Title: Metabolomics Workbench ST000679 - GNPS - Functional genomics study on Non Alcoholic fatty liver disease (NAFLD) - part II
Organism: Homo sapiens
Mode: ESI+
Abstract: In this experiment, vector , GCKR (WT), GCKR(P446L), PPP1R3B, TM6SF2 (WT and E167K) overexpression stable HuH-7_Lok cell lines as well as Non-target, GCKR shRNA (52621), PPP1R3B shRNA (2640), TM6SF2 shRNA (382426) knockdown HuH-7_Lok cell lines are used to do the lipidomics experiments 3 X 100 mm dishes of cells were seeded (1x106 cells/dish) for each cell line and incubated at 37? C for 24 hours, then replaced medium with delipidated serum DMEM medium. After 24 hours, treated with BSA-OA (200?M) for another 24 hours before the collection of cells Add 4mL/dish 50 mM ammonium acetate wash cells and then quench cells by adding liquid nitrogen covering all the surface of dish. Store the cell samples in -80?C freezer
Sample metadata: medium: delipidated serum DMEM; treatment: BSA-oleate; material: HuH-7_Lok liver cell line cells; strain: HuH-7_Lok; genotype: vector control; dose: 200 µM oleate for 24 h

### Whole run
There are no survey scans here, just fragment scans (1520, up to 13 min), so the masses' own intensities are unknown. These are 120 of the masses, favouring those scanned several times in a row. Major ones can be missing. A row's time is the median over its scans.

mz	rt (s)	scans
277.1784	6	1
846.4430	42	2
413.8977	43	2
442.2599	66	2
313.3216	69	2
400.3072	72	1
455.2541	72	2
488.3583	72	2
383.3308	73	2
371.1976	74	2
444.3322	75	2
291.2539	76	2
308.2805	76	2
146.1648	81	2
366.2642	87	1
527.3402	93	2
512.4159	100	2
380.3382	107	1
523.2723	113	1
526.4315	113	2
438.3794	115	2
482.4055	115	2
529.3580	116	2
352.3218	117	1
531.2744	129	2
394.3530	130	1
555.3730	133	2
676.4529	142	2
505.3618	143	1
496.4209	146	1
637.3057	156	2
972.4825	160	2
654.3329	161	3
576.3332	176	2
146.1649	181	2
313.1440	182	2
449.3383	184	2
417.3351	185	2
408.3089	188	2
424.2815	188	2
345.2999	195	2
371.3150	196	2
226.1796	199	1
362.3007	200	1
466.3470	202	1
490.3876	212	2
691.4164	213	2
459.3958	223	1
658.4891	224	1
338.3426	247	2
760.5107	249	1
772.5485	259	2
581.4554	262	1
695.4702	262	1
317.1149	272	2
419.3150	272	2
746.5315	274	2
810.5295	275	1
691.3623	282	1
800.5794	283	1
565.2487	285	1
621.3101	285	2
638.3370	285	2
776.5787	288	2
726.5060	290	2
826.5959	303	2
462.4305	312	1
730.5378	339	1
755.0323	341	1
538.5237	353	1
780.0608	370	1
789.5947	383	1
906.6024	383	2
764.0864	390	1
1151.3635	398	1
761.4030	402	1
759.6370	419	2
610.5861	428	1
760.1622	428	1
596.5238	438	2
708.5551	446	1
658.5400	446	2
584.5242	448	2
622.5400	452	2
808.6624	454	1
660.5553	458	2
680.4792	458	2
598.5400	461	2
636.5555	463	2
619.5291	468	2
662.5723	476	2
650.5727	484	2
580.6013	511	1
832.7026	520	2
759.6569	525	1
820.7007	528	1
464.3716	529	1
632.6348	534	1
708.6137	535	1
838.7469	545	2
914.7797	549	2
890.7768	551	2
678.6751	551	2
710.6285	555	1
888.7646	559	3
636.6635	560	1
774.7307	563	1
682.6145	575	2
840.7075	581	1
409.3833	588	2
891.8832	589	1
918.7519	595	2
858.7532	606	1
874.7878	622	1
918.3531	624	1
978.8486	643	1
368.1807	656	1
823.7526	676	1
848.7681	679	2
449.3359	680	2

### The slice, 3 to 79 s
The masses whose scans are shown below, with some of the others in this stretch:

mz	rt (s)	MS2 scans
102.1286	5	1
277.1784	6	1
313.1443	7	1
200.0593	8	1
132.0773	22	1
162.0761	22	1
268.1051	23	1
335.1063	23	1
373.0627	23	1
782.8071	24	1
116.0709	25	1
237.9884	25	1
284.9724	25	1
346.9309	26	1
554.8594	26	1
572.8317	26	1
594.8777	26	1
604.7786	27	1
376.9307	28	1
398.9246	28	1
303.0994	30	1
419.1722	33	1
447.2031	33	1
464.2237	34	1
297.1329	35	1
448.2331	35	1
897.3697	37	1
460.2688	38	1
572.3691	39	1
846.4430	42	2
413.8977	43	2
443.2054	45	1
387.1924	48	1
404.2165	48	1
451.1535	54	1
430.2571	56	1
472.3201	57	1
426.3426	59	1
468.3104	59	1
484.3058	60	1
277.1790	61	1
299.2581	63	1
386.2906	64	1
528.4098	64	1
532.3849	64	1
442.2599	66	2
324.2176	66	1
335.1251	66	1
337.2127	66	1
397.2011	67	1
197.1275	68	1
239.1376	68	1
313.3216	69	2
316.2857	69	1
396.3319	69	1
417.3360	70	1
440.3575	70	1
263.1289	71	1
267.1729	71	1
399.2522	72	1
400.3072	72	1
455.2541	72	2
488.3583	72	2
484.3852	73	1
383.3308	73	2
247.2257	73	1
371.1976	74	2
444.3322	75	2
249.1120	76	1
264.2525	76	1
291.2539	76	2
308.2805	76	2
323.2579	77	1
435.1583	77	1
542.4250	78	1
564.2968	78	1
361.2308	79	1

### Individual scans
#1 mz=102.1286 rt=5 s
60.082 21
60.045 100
Neutral losses: C3H6 to 60.082. No confident formula. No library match.

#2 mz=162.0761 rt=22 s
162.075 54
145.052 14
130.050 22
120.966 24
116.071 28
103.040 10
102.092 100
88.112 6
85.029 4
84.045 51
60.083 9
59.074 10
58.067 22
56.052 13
Ion C6H12NO4+, likely [M+H]+ of C6H11NO4; structure open.

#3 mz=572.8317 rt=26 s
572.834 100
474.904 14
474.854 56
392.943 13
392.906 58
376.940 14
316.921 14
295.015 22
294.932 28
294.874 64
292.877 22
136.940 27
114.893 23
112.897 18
Reads as inorganic or metal-containing ion. (p = 0.80)

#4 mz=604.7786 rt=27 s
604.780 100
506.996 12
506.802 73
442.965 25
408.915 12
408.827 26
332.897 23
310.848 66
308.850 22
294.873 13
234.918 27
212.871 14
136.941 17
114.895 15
Reads as inorganic or metal-containing ion. (p = 0.80)

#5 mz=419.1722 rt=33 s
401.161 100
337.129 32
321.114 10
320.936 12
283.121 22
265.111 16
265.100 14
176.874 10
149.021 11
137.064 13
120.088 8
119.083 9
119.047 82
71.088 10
Ion C23H23N4O4+, likely [M+H]+ of C23H22N4O4; structure open. (p = 0.74).
Annotated peaks: 119.047: C6H5N3+•; 265.100: C21H13+; 265.111: C17H15NO2+•; 283.121: C17H17NO3+•; 337.129: C18H17N4O3+; 401.161: C23H21N4O3+
Chance of each structure for C23H22N4O4 [M+H]+: Cc1ccc(C(=O)Nc2ccc3c(c2)nc(C(O)CNC(=O)c2ccco2)n3C)cc1 (in silico), p=20%; not listed, p=80%

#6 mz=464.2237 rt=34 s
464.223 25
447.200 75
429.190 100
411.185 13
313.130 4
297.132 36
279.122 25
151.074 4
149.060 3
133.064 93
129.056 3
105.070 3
No confident formula. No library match.

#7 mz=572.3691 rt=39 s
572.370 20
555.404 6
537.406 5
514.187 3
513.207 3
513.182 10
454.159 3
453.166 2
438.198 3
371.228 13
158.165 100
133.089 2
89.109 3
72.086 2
Ion formula probably C28H56NNaO7P+. The call may need more than this one scan.

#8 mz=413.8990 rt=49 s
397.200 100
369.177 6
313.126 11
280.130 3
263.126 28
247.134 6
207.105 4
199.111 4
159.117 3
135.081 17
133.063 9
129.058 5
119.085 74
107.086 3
Small ions: 135.081 C9H11O+, 119.085 C9H11+. No confident formula. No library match.

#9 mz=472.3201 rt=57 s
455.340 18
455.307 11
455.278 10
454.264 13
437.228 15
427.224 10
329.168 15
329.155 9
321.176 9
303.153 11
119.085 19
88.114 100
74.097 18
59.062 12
Small ions: 119.085 C9H11+, 74.097 C4H12N+. No confident formula. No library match.

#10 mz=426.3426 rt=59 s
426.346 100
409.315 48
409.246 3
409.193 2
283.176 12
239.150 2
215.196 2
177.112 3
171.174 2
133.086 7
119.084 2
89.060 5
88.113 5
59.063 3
Neutral losses: NH3 to 409.315. Small ions: 133.086 C6H13O3+, 89.060 C4H9O2+, 88.113 C5H14N+. No confident formula. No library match.

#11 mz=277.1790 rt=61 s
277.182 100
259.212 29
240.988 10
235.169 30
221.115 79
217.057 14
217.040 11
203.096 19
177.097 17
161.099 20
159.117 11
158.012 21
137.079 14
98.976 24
Neutral losses: C2H2O to 235.169. Small ions: 159.117 C12H15+. No confident formula. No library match.

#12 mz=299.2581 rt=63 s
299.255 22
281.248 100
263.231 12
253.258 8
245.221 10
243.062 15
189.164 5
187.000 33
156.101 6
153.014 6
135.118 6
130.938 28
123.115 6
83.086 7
Ion C18H35O3+, likely [M+H]+ of C18H34O3; structure open. A better scan would help confirm this. (p = 0.73).
Annotated peaks: 83.086: C6H11+; 281.248: C18H33O2+; 299.255: C18H35O3+ (precursor)

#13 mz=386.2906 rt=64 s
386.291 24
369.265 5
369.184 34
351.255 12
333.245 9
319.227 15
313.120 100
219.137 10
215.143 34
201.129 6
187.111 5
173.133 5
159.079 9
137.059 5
Neutral losses: H2O + NH3 to 351.255. Small ions: 173.133 C13H17+. No confident formula. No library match.

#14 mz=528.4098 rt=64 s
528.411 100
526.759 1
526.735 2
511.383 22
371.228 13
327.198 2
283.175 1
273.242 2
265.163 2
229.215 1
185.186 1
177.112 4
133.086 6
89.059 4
[M+NH4]+ of C26H54O9; a weak lead is CCCCCCCCCCOCCOCCOCCOCCOCCOCCOCCOCCO or something close to it. (p = 0.56). Class: Organooxygen compounds.
Annotated peaks: 89.059: C4H9O2+; 133.086: C6H13O3+; 177.112: C8H17O4+; 229.215: C14H29O2+; 265.163: C12H25O6+; 273.242: C16H33O3+; 283.175: C12H27O7+; 371.228: C16H35O9+; 511.383: C26H55O9+; 528.411: C26H58NO9+ (precursor)

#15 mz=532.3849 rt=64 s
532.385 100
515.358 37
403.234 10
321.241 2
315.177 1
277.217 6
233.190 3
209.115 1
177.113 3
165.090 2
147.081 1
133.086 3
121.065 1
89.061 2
Likely CC(C)(C)CC(C)(C)c1ccc(OCCOCCOCCOCCOCCOCCOCCO)cc1 (C28H50O8, [M+NH4]+). (p = 0.73). Class: Benzene and substituted derivatives.
Annotated peaks: 165.090: C10H13O2+; 233.190: C16H25O+; 277.217: C18H29O2+; 403.234: C20H35O8+; 515.358: C28H51O8+; 532.385: C28H54NO8+ (precursor)
Chance of each structure for C28H50O8 [M+NH4]+: CC(C)(C)CC(C)(C)c1ccc(OCCOCCOCCOCCOCCOCCOCCO)cc1, p=73%; CCCCCC(C)(C)c1ccc(OCCOCCOCCOCCOCCOCCOCCO)cc1, p=3%; not listed, p=24%

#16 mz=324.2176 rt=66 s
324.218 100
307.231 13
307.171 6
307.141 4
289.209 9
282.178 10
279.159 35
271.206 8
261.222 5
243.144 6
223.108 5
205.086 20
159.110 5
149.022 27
Ion formula probably C18H30NO4+. A better scan would help confirm this.

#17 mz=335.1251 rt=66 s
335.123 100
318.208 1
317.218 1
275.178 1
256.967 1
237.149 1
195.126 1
Composition C19H20NaO4+; not identified further. Another ion of the same compound would help confirm this.

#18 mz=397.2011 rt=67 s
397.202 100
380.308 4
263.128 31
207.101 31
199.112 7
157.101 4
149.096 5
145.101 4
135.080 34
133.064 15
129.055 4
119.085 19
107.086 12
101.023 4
Ion formula probably C24H29O5+. (p = 0.58).
Annotated peaks: 101.023: C4H5O3+; 107.086: C8H11+; 119.085: C9H11+; 129.055: C6H9O3+; 133.064: C9H9O+; 135.080: C9H11O+; 145.101: C11H13+; 149.096: C10H13O+; 157.101: C12H13+; 199.112: C14H15O+; 207.101: C12H15O3+; 263.128: C15H19O4+; 397.202: C24H29O5+ (precursor)
Chance of each structure for C24H30O6 [M+H-H2O]+: Dimethyldibenzylidene sorbitol, Cc1ccc(C2OC3COC(c4ccc(C)c(C)c4)OC3C(C(O)CO)O2)cc1C, p=10%; Cc1cc(C)cc(C2OC3COC(c4cc(C)cc(C)c4)OC3C(C(O)CO)O2)c1, p=3%; not listed, p=87%

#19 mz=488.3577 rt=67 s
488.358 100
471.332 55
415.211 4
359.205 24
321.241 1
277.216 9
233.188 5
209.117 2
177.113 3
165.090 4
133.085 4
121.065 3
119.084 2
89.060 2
Likely CC(C)(C)CC(C)(C)c1ccc(OCCOCCOCCOCCOCCOCCO)cc1 (C26H46O7, [M+NH4]+). (p = 0.78). Class: Benzene and substituted derivatives.
Annotated peaks: 121.065: C8H9O+; 165.090: C10H13O2+; 233.188: C16H25O+; 359.205: C18H31O7+; 471.332: C26H47O7+; 488.358: C26H50NO7+ (precursor)
Chance of each structure for C26H46O7 [M+NH4]+: CC(C)(C)CC(C)(C)c1ccc(OCCOCCOCCOCCOCCOCCO)cc1, p=78%; not listed, p=22%

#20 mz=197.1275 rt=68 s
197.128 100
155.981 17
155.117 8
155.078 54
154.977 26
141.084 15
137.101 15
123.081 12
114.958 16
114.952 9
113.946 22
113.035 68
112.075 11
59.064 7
Ion formula probably C10H17N2O2+. The call may need more than this one scan.

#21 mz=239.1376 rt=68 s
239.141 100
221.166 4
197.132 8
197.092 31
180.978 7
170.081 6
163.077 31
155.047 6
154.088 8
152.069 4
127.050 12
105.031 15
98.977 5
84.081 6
Neutral losses: C3H6 to 197.092. Small ions: 127.050 C5H7N2O2+, 84.081 C5H10N+. No confident formula. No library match.

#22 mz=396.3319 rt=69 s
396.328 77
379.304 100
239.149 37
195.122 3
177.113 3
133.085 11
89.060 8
Neutral losses: NH3 to 379.304. Small ions: 89.060 C4H9O2+. No confident formula. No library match.

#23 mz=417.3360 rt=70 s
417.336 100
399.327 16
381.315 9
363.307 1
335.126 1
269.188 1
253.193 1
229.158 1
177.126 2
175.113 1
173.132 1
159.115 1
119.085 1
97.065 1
Ion C27H45O3+, likely [M+H]+ of C27H44O3; structure open. (p = 0.81). Class: Steroids and steroid derivatives.
Annotated peaks: 97.065: C6H9O+; 119.085: C9H11+; 173.132: C13H17+; 229.158: C16H21O+; 381.315: C27H41O+; 399.327: C27H43O2+; 417.336: C27H45O3+ (precursor)
Chance of each structure for C27H44O3 [M+H]+: 7alpha,26-dihydroxycholest-4-en-3-one, CC(CO)CCCC(C)C1CCC2C3C(O)CC4=CC(=O)CCC4(C)C3CCC12C, p=44%; 7alpha,24-dihydroxycholest-4-en-3-one, CC(C)C(O)CCC(C)C1CCC2C3C(O)CC4=CC(=O)CCC4(C)C3CCC12C, p=5%; Secalciferol, C=C1CCC(O)CC1=CC=C1CCCC2(C)C1CCC2C(C)CCC(O)C(C)(C)O, p=5%; epoxy-7alpha-hydroxycholesterol, CC(CCC1OC1(C)C)C1CCC2C3C(O)C=C4CC(O)CCC4(C)C3CCC12C, p=4%; CC(CO)CCCC(C)C1CCC2C3CCC4=CC(=O)CCC4(C)C3CC(O)C12C (in silico), p=3%; not listed, p=39%

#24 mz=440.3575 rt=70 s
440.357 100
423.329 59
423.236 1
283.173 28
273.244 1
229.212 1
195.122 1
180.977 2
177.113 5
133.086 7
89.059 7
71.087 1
[M+NH4]+ of C22H46O7; a weak lead is CCCCCCCCCCOCCOCCOCCOCCOCCOCCO or something close to it. (p = 0.60). Class: Organooxygen compounds.
Annotated peaks: 89.059: C4H9O2+; 133.086: C6H13O3+; 177.113: C8H17O4+; 423.329: C22H47O7+; 440.357: C22H50NO7+ (precursor)

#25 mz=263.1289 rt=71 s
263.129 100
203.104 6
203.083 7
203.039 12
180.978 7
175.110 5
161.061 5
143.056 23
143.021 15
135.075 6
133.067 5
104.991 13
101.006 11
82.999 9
Ion formula probably C15H19O4+. A better scan would help confirm this.

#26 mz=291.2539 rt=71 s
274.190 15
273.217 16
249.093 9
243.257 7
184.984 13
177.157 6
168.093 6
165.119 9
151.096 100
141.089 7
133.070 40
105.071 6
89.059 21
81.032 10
Ion formula probably C16H35O4+. (p = 0.56). Class: Organooxygen compounds.
Annotated peaks: 151.096: C6H15O4+
Chance of each structure for C16H34O4 [M+H]+: 2-[2-(2-decoxyethoxy)ethoxy]ethanol, CCCCCCCCCCOCCOCCOCCO, p=39%; not listed, p=61%

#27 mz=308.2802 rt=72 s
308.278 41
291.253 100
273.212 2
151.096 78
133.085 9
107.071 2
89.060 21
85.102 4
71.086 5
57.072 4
Ion formula probably C16H38NO4+. (p = 0.69).
Annotated peaks: 71.086: C5H11+; 151.096: C6H15O4+; 291.253: C16H35O4+; 308.278: C16H38NO4+ (precursor)
Chance of each structure for C16H34O4 [M+NH4]+: 2-[2-(2-decoxyethoxy)ethoxy]ethanol, CCCCCCCCCCOCCOCCOCCO, p=20%; 2-[2-[2-(3-methylnonoxy)ethoxy]ethoxy]ethanol, CCCCCCC(C)CCOCCOCCOCCO, p=4%; 2-[2-[2-(8-methylnonoxy)ethoxy]ethoxy]ethanol, CC(C)CCCCCCCOCCOCCOCCO, p=4%; 2-[2-[2-(2-methylnonoxy)ethoxy]ethoxy]ethanol, CCCCCCCC(C)COCCOCCOCCO, p=3%; not listed, p=69%

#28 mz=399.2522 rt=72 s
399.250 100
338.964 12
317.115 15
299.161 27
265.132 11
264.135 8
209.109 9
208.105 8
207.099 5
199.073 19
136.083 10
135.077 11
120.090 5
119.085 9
Ion formula probably C18H40O7P+. A better scan would help confirm this.

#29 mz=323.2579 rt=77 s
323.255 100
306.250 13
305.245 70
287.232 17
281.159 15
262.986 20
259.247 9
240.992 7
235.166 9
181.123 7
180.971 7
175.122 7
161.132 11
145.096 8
Small ions: 161.132 C12H17+. No confident formula. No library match.

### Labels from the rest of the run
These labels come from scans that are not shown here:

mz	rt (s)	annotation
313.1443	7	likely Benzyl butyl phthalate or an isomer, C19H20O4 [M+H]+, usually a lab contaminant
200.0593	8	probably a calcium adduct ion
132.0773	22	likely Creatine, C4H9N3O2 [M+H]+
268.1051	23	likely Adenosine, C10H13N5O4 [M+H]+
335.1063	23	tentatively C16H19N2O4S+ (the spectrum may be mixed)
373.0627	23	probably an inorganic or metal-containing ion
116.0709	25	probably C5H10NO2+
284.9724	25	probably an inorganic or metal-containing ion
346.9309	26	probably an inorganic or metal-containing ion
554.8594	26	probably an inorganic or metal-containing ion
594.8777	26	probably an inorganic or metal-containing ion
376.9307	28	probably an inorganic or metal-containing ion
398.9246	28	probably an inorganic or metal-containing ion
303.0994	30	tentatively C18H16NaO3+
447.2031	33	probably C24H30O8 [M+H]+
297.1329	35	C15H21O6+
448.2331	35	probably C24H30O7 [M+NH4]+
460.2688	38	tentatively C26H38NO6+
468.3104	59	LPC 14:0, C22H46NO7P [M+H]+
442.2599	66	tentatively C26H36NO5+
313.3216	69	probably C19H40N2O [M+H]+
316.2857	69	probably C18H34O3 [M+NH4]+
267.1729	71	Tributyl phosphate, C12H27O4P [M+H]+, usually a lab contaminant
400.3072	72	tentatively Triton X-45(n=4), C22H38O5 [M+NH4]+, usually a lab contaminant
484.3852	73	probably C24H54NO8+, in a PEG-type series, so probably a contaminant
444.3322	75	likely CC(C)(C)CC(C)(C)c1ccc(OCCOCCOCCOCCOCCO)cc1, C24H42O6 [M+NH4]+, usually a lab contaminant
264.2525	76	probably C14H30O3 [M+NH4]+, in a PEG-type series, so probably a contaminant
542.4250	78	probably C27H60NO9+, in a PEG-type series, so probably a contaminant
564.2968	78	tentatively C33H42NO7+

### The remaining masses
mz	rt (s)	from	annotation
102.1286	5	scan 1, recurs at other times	unknown (perhaps background, or a peak's tail)
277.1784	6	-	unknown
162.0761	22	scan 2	probably C6H11NO4 [M+H]+
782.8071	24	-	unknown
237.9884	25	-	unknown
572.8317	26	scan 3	probably an inorganic or metal-containing ion
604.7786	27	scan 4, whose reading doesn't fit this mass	unknown
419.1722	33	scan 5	probably C23H22N4O4 [M+H]+
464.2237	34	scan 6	unknown
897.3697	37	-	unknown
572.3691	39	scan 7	tentatively C28H56NNaO7P+
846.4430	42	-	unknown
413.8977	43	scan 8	unknown
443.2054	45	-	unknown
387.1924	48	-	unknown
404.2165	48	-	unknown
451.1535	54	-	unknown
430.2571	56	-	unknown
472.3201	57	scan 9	unknown
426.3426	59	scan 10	unknown
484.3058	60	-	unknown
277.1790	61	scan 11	unknown
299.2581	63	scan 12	probably C18H34O3 [M+H]+
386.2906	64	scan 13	unknown
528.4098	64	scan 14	tentatively CCCCCCCCCCOCCOCCOCCOCCOCCOCCOCCOCCO or an isomer, C26H54O9 [M+NH4]+, usually a lab contaminant
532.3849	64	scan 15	likely CC(C)(C)CC(C)(C)c1ccc(OCCOCCOCCOCCOCCOCCOCCO)cc1, C28H50O8 [M+NH4]+, usually a lab contaminant
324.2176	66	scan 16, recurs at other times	tentatively C18H30NO4+ (perhaps background, or a peak's tail)
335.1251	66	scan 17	probably C19H20NaO4+
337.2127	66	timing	probably [M+K]+ of the molecule that gives 299.2581 (C18H34O3)
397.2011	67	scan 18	tentatively C24H29O5+
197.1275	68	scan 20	tentatively C10H17N2O2+
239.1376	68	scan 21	unknown
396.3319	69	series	probably an ethoxylated polymer, in a series 44.026 Da apart in neutral mass
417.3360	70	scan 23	probably C27H44O3 [M+H]+
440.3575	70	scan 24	tentatively CCCCCCCCCCOCCOCCOCCOCCOCCOCCO or an isomer, C22H46O7 [M+NH4]+, usually a lab contaminant
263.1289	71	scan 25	tentatively C15H19O4+
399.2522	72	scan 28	tentatively C18H40O7P+
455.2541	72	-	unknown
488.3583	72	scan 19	likely CC(C)(C)CC(C)(C)c1ccc(OCCOCCOCCOCCOCCOCCO)cc1, C26H46O7 [M+NH4]+, usually a lab contaminant
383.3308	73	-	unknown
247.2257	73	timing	probably [M+H]+ of the molecule that gives 264.2525 (C14H30O3), in a PEG-type series, so probably a contaminant
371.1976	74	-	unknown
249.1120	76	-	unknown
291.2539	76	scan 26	tentatively C16H35O4+
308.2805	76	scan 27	tentatively C16H38NO4+, in a PEG-type series, so probably a contaminant
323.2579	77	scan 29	unknown
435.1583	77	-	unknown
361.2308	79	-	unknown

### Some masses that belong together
- At 63 s, 2 masses probably come from one molecule, C18H34O3: 299.2581 [M+H]+ and 337.2127 [M+K]+.
- At 76 s, 2 masses probably come from one molecule, C14H30O3, in a PEG-type series, so probably a contaminant: 264.2525 [M+NH4]+ and 247.2257 [M+H]+.